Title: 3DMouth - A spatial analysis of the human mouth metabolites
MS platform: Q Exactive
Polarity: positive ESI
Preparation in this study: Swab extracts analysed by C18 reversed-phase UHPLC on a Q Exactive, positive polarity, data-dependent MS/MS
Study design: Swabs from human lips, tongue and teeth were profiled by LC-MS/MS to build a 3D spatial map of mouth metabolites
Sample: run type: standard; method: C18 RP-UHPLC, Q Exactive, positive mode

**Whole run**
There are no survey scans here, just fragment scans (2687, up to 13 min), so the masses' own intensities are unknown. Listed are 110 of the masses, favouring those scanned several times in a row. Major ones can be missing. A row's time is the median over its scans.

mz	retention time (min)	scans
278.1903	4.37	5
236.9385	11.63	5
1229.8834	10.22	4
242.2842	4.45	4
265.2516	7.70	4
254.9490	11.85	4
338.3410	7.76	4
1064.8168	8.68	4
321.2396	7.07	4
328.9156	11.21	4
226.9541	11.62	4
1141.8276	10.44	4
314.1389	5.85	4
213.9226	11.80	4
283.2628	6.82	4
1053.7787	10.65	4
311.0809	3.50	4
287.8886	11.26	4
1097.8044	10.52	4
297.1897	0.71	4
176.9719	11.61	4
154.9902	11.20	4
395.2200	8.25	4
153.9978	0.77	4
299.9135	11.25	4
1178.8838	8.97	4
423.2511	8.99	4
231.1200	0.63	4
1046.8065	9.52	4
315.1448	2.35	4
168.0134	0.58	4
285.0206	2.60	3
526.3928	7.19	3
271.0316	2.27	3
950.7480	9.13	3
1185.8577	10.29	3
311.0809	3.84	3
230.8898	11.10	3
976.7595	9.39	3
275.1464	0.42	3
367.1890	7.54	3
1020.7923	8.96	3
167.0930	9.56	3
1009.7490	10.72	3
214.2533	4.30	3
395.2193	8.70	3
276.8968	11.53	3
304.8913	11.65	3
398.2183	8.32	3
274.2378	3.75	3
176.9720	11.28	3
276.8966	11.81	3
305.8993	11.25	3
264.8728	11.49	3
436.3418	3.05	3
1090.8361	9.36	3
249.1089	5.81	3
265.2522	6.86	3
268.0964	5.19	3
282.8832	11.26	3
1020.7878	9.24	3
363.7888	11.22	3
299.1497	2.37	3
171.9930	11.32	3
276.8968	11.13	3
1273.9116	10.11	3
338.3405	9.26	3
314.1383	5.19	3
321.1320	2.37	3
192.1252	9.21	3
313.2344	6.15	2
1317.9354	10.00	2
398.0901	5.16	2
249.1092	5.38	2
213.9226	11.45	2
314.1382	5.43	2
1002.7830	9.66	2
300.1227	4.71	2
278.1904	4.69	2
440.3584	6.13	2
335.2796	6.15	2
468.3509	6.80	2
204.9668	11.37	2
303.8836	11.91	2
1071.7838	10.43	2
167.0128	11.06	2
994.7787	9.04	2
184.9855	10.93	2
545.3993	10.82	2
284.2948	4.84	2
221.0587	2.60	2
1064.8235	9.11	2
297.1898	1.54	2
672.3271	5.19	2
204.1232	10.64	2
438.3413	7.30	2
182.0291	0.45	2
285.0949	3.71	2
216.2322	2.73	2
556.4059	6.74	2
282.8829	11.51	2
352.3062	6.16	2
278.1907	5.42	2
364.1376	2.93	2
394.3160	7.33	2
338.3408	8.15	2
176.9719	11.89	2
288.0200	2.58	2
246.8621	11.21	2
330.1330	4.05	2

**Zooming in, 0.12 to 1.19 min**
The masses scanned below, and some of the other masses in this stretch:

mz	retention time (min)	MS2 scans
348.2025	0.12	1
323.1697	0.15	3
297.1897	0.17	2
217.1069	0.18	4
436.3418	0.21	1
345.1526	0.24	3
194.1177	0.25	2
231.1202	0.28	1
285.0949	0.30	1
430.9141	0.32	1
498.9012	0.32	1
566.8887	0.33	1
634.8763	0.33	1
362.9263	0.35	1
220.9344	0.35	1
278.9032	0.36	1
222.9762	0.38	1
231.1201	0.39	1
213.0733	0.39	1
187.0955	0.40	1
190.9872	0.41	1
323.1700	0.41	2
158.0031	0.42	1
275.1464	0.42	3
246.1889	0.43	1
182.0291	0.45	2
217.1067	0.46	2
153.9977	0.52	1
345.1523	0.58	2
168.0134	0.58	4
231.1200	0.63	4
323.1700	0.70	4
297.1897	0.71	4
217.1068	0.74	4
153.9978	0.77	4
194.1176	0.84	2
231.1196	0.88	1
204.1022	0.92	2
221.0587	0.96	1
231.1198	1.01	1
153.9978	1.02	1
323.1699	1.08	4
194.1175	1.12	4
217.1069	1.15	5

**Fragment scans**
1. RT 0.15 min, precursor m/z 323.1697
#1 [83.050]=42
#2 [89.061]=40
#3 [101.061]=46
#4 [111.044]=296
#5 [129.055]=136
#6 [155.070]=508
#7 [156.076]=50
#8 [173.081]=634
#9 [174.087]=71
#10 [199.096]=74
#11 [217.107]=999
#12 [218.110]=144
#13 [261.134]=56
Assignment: The ion is C14H27O8+. Class: Fatty Acyls.
Assigned peaks:
  83.050 C5H7O+
  101.061 C5H9O2+
  111.044 C6H7O2+
  129.055 C6H9O3+
  155.070 C8H11O3+
  173.081 C8H13O4+
  217.107 C10H17O5+
  261.134 C12H21O6+ (C2H6O2 lost)

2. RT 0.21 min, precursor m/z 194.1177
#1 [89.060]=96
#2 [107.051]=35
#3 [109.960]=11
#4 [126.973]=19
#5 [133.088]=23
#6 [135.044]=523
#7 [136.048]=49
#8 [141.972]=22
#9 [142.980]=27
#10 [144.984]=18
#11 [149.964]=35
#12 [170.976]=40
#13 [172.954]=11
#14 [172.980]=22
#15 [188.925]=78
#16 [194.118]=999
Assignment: The ion is C11H16NO2+.
Assigned peaks:
  107.051 C7H7O+ (C4H9NO lost)
  135.044 C8H7O2+ (C3H9N lost)
  194.118 C11H16NO2+ (precursor)

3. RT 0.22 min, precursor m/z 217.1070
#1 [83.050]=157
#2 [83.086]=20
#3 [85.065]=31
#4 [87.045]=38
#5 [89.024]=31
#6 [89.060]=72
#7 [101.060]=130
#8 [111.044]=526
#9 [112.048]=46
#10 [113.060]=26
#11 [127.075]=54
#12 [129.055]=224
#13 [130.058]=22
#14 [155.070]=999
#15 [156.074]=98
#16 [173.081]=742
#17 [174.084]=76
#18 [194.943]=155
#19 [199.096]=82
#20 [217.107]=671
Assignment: The ion is C10H17O5+.
Assigned peaks:
  83.050 C5H7O+
  89.060 C4H9O2+
  101.060 C5H9O2+
  111.044 C6H7O2+
  127.075 C7H11O2+ (C3H6O3 lost)
  129.055 C6H9O3+ (C4H8O2 lost)
  155.070 C8H11O3+ (C2H6O2 lost)
  173.081 C8H13O4+ (C2H4O lost)
  199.096 C10H15O4+ (H2O lost)
  217.107 C10H17O5+ (precursor)

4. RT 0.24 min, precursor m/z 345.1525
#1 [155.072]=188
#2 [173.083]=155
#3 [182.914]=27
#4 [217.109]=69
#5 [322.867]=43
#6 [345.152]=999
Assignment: The ion is C14H26NaO8+. Another ion of the same compound would help confirm this.
Assigned peaks:
  155.072 C8H11O3+
  173.083 C8H13O4+
  217.109 C10H17O5+
  345.152 C14H26NaO8+ (precursor)

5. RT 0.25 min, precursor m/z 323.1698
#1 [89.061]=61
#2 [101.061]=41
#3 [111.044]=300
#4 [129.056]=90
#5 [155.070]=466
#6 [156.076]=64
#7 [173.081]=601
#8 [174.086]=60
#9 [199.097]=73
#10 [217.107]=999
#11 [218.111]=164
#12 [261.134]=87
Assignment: The ion is C14H27O8+. Class: Fatty Acyls.
Assigned peaks:
  89.061 C4H9O2+
  101.061 C5H9O2+
  111.044 C6H7O2+
  129.056 C6H9O3+
  155.070 C8H11O3+
  173.081 C8H13O4+
  217.107 C10H17O5+
  261.134 C12H21O6+ (C2H6O2 lost)

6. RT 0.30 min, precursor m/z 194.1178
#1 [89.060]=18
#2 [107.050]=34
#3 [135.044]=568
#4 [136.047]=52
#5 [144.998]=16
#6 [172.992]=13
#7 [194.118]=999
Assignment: The ion is C11H16NO2+.
Assigned peaks:
  107.050 C7H7O+ (C4H9NO lost)
  135.044 C8H7O2+ (C3H9N lost)
  194.118 C11H16NO2+ (precursor)

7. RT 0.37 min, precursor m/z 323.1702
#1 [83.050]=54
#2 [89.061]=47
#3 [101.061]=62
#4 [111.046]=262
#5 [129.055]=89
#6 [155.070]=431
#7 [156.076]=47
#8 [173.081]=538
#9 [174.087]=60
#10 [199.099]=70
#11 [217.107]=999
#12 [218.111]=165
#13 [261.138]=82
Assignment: The ion is C14H27O8+. Class: Fatty Acyls.
Assigned peaks:
  83.050 C5H7O+
  89.061 C4H9O2+
  101.061 C5H9O2+
  111.046 C6H7O2+
  129.055 C6H9O3+
  155.070 C8H11O3+
  173.081 C8H13O4+
  217.107 C10H17O5+

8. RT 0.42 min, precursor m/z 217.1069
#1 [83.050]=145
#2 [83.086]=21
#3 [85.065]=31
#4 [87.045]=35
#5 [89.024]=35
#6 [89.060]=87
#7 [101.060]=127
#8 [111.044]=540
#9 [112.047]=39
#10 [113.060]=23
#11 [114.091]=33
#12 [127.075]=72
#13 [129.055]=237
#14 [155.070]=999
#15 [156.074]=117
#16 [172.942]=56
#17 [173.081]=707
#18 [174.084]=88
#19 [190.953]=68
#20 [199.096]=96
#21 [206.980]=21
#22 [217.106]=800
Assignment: The ion is C10H17O5+.
Assigned peaks:
  83.050 C5H7O+
  89.060 C4H9O2+
  101.060 C5H9O2+
  111.044 C6H7O2+
  127.075 C7H11O2+ (C3H6O3 lost)
  129.055 C6H9O3+ (C4H8O2 lost)
  155.070 C8H11O3+ (C2H6O2 lost)
  173.081 C8H13O4+ (C2H4O lost)
  199.096 C10H15O4+ (H2O lost)
  217.106 C10H17O5+ (precursor)

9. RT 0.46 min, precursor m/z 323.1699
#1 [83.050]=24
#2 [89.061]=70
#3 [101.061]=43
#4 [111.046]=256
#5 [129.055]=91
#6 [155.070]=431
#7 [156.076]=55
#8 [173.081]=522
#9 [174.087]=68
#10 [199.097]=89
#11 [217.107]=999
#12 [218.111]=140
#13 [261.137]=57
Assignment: The ion is C14H27O8+. Class: Fatty Acyls.
Assigned peaks:
  89.061 C4H9O2+
  101.061 C5H9O2+
  111.046 C6H7O2+
  129.055 C6H9O3+
  155.070 C8H11O3+
  173.081 C8H13O4+
  217.107 C10H17O5+
  261.137 C12H21O6+ (C2H6O2 lost)

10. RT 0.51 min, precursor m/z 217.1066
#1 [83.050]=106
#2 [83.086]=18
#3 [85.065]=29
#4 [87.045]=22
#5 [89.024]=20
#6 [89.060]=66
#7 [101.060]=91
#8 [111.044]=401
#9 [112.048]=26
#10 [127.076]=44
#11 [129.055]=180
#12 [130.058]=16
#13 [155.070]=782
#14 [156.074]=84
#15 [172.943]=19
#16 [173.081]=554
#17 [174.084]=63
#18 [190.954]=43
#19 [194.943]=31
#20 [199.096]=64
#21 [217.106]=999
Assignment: The ion is C10H17O5+.
Assigned peaks:
  83.050 C5H7O+
  89.060 C4H9O2+
  101.060 C5H9O2+
  111.044 C6H7O2+
  127.076 C7H11O2+ (C3H6O3 lost)
  129.055 C6H9O3+ (C4H8O2 lost)
  155.070 C8H11O3+ (C2H6O2 lost)
  173.081 C8H13O4+ (C2H4O lost)
  199.096 C10H15O4+ (H2O lost)
  217.106 C10H17O5+ (precursor)

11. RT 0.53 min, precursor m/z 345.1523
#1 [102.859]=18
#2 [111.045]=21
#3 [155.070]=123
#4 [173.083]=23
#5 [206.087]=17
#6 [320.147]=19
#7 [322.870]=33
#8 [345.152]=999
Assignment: C14H26NaO8+; most likely C14H26O8 as [M+Na]+. No structure assigned. Class: Fatty Acyls. Another ion of the same compound would help confirm this.
Assigned peaks:
  111.045 C6H7O2+
  173.083 C8H13O4+
  345.152 C14H26NaO8+ (precursor)

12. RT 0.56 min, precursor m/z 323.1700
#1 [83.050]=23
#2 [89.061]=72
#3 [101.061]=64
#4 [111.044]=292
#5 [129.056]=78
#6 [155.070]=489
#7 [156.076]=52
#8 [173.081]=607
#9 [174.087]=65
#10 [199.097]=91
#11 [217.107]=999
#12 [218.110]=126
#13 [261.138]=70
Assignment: The ion is C14H27O8+. Class: Fatty Acyls.
Assigned peaks:
  89.061 C4H9O2+
  101.061 C5H9O2+
  111.044 C6H7O2+
  129.056 C6H9O3+
  155.070 C8H11O3+
  173.081 C8H13O4+
  217.107 C10H17O5+

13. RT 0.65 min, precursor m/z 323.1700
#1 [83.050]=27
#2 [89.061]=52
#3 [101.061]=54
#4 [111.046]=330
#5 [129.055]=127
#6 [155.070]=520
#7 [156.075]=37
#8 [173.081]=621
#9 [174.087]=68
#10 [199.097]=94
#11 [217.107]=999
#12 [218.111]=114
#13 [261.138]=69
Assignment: The ion is C14H27O8+. Class: Fatty Acyls.
Assigned peaks:
  89.061 C4H9O2+
  101.061 C5H9O2+
  111.046 C6H7O2+
  129.055 C6H9O3+
  155.070 C8H11O3+
  173.081 C8H13O4+
  217.107 C10H17O5+

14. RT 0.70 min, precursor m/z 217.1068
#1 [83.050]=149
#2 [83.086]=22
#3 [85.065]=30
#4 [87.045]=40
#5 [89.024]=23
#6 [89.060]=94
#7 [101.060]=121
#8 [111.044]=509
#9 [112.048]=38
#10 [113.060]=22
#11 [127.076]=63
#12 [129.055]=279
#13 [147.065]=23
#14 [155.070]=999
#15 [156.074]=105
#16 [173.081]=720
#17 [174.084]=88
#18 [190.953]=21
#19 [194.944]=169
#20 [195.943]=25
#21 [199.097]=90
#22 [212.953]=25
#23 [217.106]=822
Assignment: The ion is C10H17O5+.
Assigned peaks:
  83.050 C5H7O+
  89.060 C4H9O2+
  101.060 C5H9O2+
  111.044 C6H7O2+
  127.076 C7H11O2+ (C3H6O3 lost)
  129.055 C6H9O3+ (C4H8O2 lost)
  155.070 C8H11O3+ (C2H6O2 lost)
  173.081 C8H13O4+ (C2H4O lost)
  199.097 C10H15O4+ (H2O lost)
  217.106 C10H17O5+ (precursor)

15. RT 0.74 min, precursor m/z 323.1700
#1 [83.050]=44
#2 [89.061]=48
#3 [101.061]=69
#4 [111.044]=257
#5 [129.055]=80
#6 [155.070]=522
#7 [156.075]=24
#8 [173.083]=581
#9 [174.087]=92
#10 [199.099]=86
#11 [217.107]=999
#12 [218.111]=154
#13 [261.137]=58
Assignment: The ion is C14H27O8+. Class: Fatty Acyls.
Assigned peaks:
  83.050 C5H7O+
  89.061 C4H9O2+
  101.061 C5H9O2+
  111.044 C6H7O2+
  129.055 C6H9O3+
  155.070 C8H11O3+
  173.083 C8H13O4+
  217.107 C10H17O5+

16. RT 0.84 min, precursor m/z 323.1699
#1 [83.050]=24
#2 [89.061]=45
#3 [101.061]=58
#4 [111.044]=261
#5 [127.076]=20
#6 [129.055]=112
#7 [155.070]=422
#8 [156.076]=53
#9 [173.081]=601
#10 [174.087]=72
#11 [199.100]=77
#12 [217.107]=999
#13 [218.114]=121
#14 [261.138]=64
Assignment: The ion is C14H27O8+. Class: Fatty Acyls.
Assigned peaks:
  89.061 C4H9O2+
  101.061 C5H9O2+
  111.044 C6H7O2+
  129.055 C6H9O3+
  155.070 C8H11O3+
  173.081 C8H13O4+
  217.107 C10H17O5+

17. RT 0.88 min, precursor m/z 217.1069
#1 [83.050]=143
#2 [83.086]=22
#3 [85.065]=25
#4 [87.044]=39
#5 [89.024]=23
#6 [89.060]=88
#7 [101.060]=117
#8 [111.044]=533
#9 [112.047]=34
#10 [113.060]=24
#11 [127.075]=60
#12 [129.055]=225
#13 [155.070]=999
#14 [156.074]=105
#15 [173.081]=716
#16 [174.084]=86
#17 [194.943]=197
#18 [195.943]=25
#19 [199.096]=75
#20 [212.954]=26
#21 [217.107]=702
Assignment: The ion is C10H17O5+.
Assigned peaks:
  83.050 C5H7O+
  89.060 C4H9O2+
  101.060 C5H9O2+
  111.044 C6H7O2+
  127.075 C7H11O2+ (C3H6O3 lost)
  129.055 C6H9O3+ (C4H8O2 lost)
  155.070 C8H11O3+ (C2H6O2 lost)
  173.081 C8H13O4+ (C2H4O lost)
  199.096 C10H15O4+ (H2O lost)
  217.107 C10H17O5+ (precursor)

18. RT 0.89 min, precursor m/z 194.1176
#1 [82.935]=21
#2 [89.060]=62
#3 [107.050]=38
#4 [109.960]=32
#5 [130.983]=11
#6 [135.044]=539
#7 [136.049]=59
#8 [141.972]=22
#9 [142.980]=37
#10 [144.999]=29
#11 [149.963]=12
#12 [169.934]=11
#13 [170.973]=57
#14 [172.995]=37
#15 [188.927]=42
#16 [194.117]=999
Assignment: The ion is C11H16NO2+.
Assigned peaks:
  107.050 C7H7O+ (C4H9NO lost)
  135.044 C8H7O2+ (C3H9N lost)
  194.117 C11H16NO2+ (precursor)

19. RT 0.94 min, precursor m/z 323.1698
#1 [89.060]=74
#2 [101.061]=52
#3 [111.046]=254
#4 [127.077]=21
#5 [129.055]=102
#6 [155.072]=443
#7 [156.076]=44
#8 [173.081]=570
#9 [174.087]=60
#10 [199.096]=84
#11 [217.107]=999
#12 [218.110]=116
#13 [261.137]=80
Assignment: The ion is C14H27O8+. Class: Fatty Acyls.
Assigned peaks:
  89.060 C4H9O2+
  101.061 C5H9O2+
  111.046 C6H7O2+
  129.055 C6H9O3+
  155.072 C8H11O3+
  173.081 C8H13O4+
  217.107 C10H17O5+

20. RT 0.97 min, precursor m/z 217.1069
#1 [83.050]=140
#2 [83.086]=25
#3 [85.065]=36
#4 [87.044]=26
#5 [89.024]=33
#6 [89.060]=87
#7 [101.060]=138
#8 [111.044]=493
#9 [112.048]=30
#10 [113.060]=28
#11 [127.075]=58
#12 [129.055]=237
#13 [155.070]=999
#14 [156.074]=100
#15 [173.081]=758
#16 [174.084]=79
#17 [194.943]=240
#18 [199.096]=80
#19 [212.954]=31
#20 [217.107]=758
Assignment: The ion is C10H17O5+.
Assigned peaks:
  83.050 C5H7O+
  89.060 C4H9O2+
  101.060 C5H9O2+
  111.044 C6H7O2+
  127.075 C7H11O2+ (C3H6O3 lost)
  129.055 C6H9O3+ (C4H8O2 lost)
  155.070 C8H11O3+ (C2H6O2 lost)
  173.081 C8H13O4+ (C2H4O lost)
  199.096 C10H15O4+ (H2O lost)
  217.107 C10H17O5+ (precursor)

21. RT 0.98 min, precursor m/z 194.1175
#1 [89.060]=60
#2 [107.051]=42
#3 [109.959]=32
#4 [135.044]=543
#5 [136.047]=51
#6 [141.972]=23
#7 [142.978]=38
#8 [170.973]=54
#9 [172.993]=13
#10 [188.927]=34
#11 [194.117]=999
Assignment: The ion is C11H16NO2+.
Assigned peaks:
  107.051 C7H7O+ (C4H9NO lost)
  135.044 C8H7O2+ (C3H9N lost)
  194.117 C11H16NO2+ (precursor)

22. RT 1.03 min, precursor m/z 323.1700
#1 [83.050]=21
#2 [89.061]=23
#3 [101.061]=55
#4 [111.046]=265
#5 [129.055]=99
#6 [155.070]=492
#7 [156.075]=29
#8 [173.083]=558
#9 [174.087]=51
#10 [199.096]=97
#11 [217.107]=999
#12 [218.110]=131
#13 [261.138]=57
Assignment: The ion is C14H27O8+. Class: Fatty Acyls.
Assigned peaks:
  101.061 C5H9O2+
  111.046 C6H7O2+
  129.055 C6H9O3+
  155.070 C8H11O3+
  173.083 C8H13O4+
  217.107 C10H17O5+

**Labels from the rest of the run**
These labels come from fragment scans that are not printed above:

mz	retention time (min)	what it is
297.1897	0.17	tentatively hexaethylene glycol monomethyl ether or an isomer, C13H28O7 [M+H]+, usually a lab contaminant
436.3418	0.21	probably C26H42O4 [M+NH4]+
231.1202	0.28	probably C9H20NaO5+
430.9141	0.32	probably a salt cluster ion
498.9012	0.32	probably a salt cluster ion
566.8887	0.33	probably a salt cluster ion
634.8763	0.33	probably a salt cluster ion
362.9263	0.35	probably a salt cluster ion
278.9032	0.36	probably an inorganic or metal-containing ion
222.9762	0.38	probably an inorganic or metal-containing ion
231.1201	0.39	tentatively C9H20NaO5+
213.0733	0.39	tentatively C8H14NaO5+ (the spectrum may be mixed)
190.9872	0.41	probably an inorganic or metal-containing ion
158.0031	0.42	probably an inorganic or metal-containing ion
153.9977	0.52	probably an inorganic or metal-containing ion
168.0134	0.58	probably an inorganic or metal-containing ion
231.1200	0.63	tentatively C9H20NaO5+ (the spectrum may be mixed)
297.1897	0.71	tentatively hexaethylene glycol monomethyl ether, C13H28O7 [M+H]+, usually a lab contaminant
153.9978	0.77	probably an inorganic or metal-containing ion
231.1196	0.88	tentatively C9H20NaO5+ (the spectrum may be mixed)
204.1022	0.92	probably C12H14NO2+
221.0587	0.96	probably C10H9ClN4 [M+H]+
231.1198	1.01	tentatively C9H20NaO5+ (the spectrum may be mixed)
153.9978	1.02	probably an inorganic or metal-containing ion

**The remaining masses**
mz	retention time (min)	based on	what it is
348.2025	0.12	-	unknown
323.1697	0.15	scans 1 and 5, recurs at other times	C14H27O8+ (perhaps background, or a peak's tail)
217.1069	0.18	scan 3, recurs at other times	C10H17O5+ (perhaps background, or a peak's tail)
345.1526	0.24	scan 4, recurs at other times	probably C14H26NaO8+ (perhaps background, or a peak's tail)
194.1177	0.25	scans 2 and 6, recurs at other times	C11H16NO2+ (perhaps background, or a peak's tail)
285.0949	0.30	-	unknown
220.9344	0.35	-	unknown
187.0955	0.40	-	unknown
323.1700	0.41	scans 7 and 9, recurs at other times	C14H27O8+ (perhaps background, or a peak's tail)
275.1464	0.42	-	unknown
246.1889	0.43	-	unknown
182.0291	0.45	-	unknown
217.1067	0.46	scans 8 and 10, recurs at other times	C10H17O5+ (perhaps background, or a peak's tail)
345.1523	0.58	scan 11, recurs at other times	probably C14H26O8 [M+Na]+ (perhaps background, or a peak's tail)
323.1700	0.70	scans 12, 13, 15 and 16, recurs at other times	C14H27O8+ (perhaps background, or a peak's tail)
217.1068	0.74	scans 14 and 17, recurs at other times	C10H17O5+ (perhaps background, or a peak's tail)
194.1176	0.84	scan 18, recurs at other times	C11H16NO2+ (perhaps background, or a peak's tail)
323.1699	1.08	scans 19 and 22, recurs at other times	C14H27O8+ (perhaps background, or a peak's tail)
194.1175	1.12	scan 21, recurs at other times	C11H16NO2+ (perhaps background, or a peak's tail)
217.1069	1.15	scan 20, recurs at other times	C10H17O5+ (perhaps background, or a peak's tail)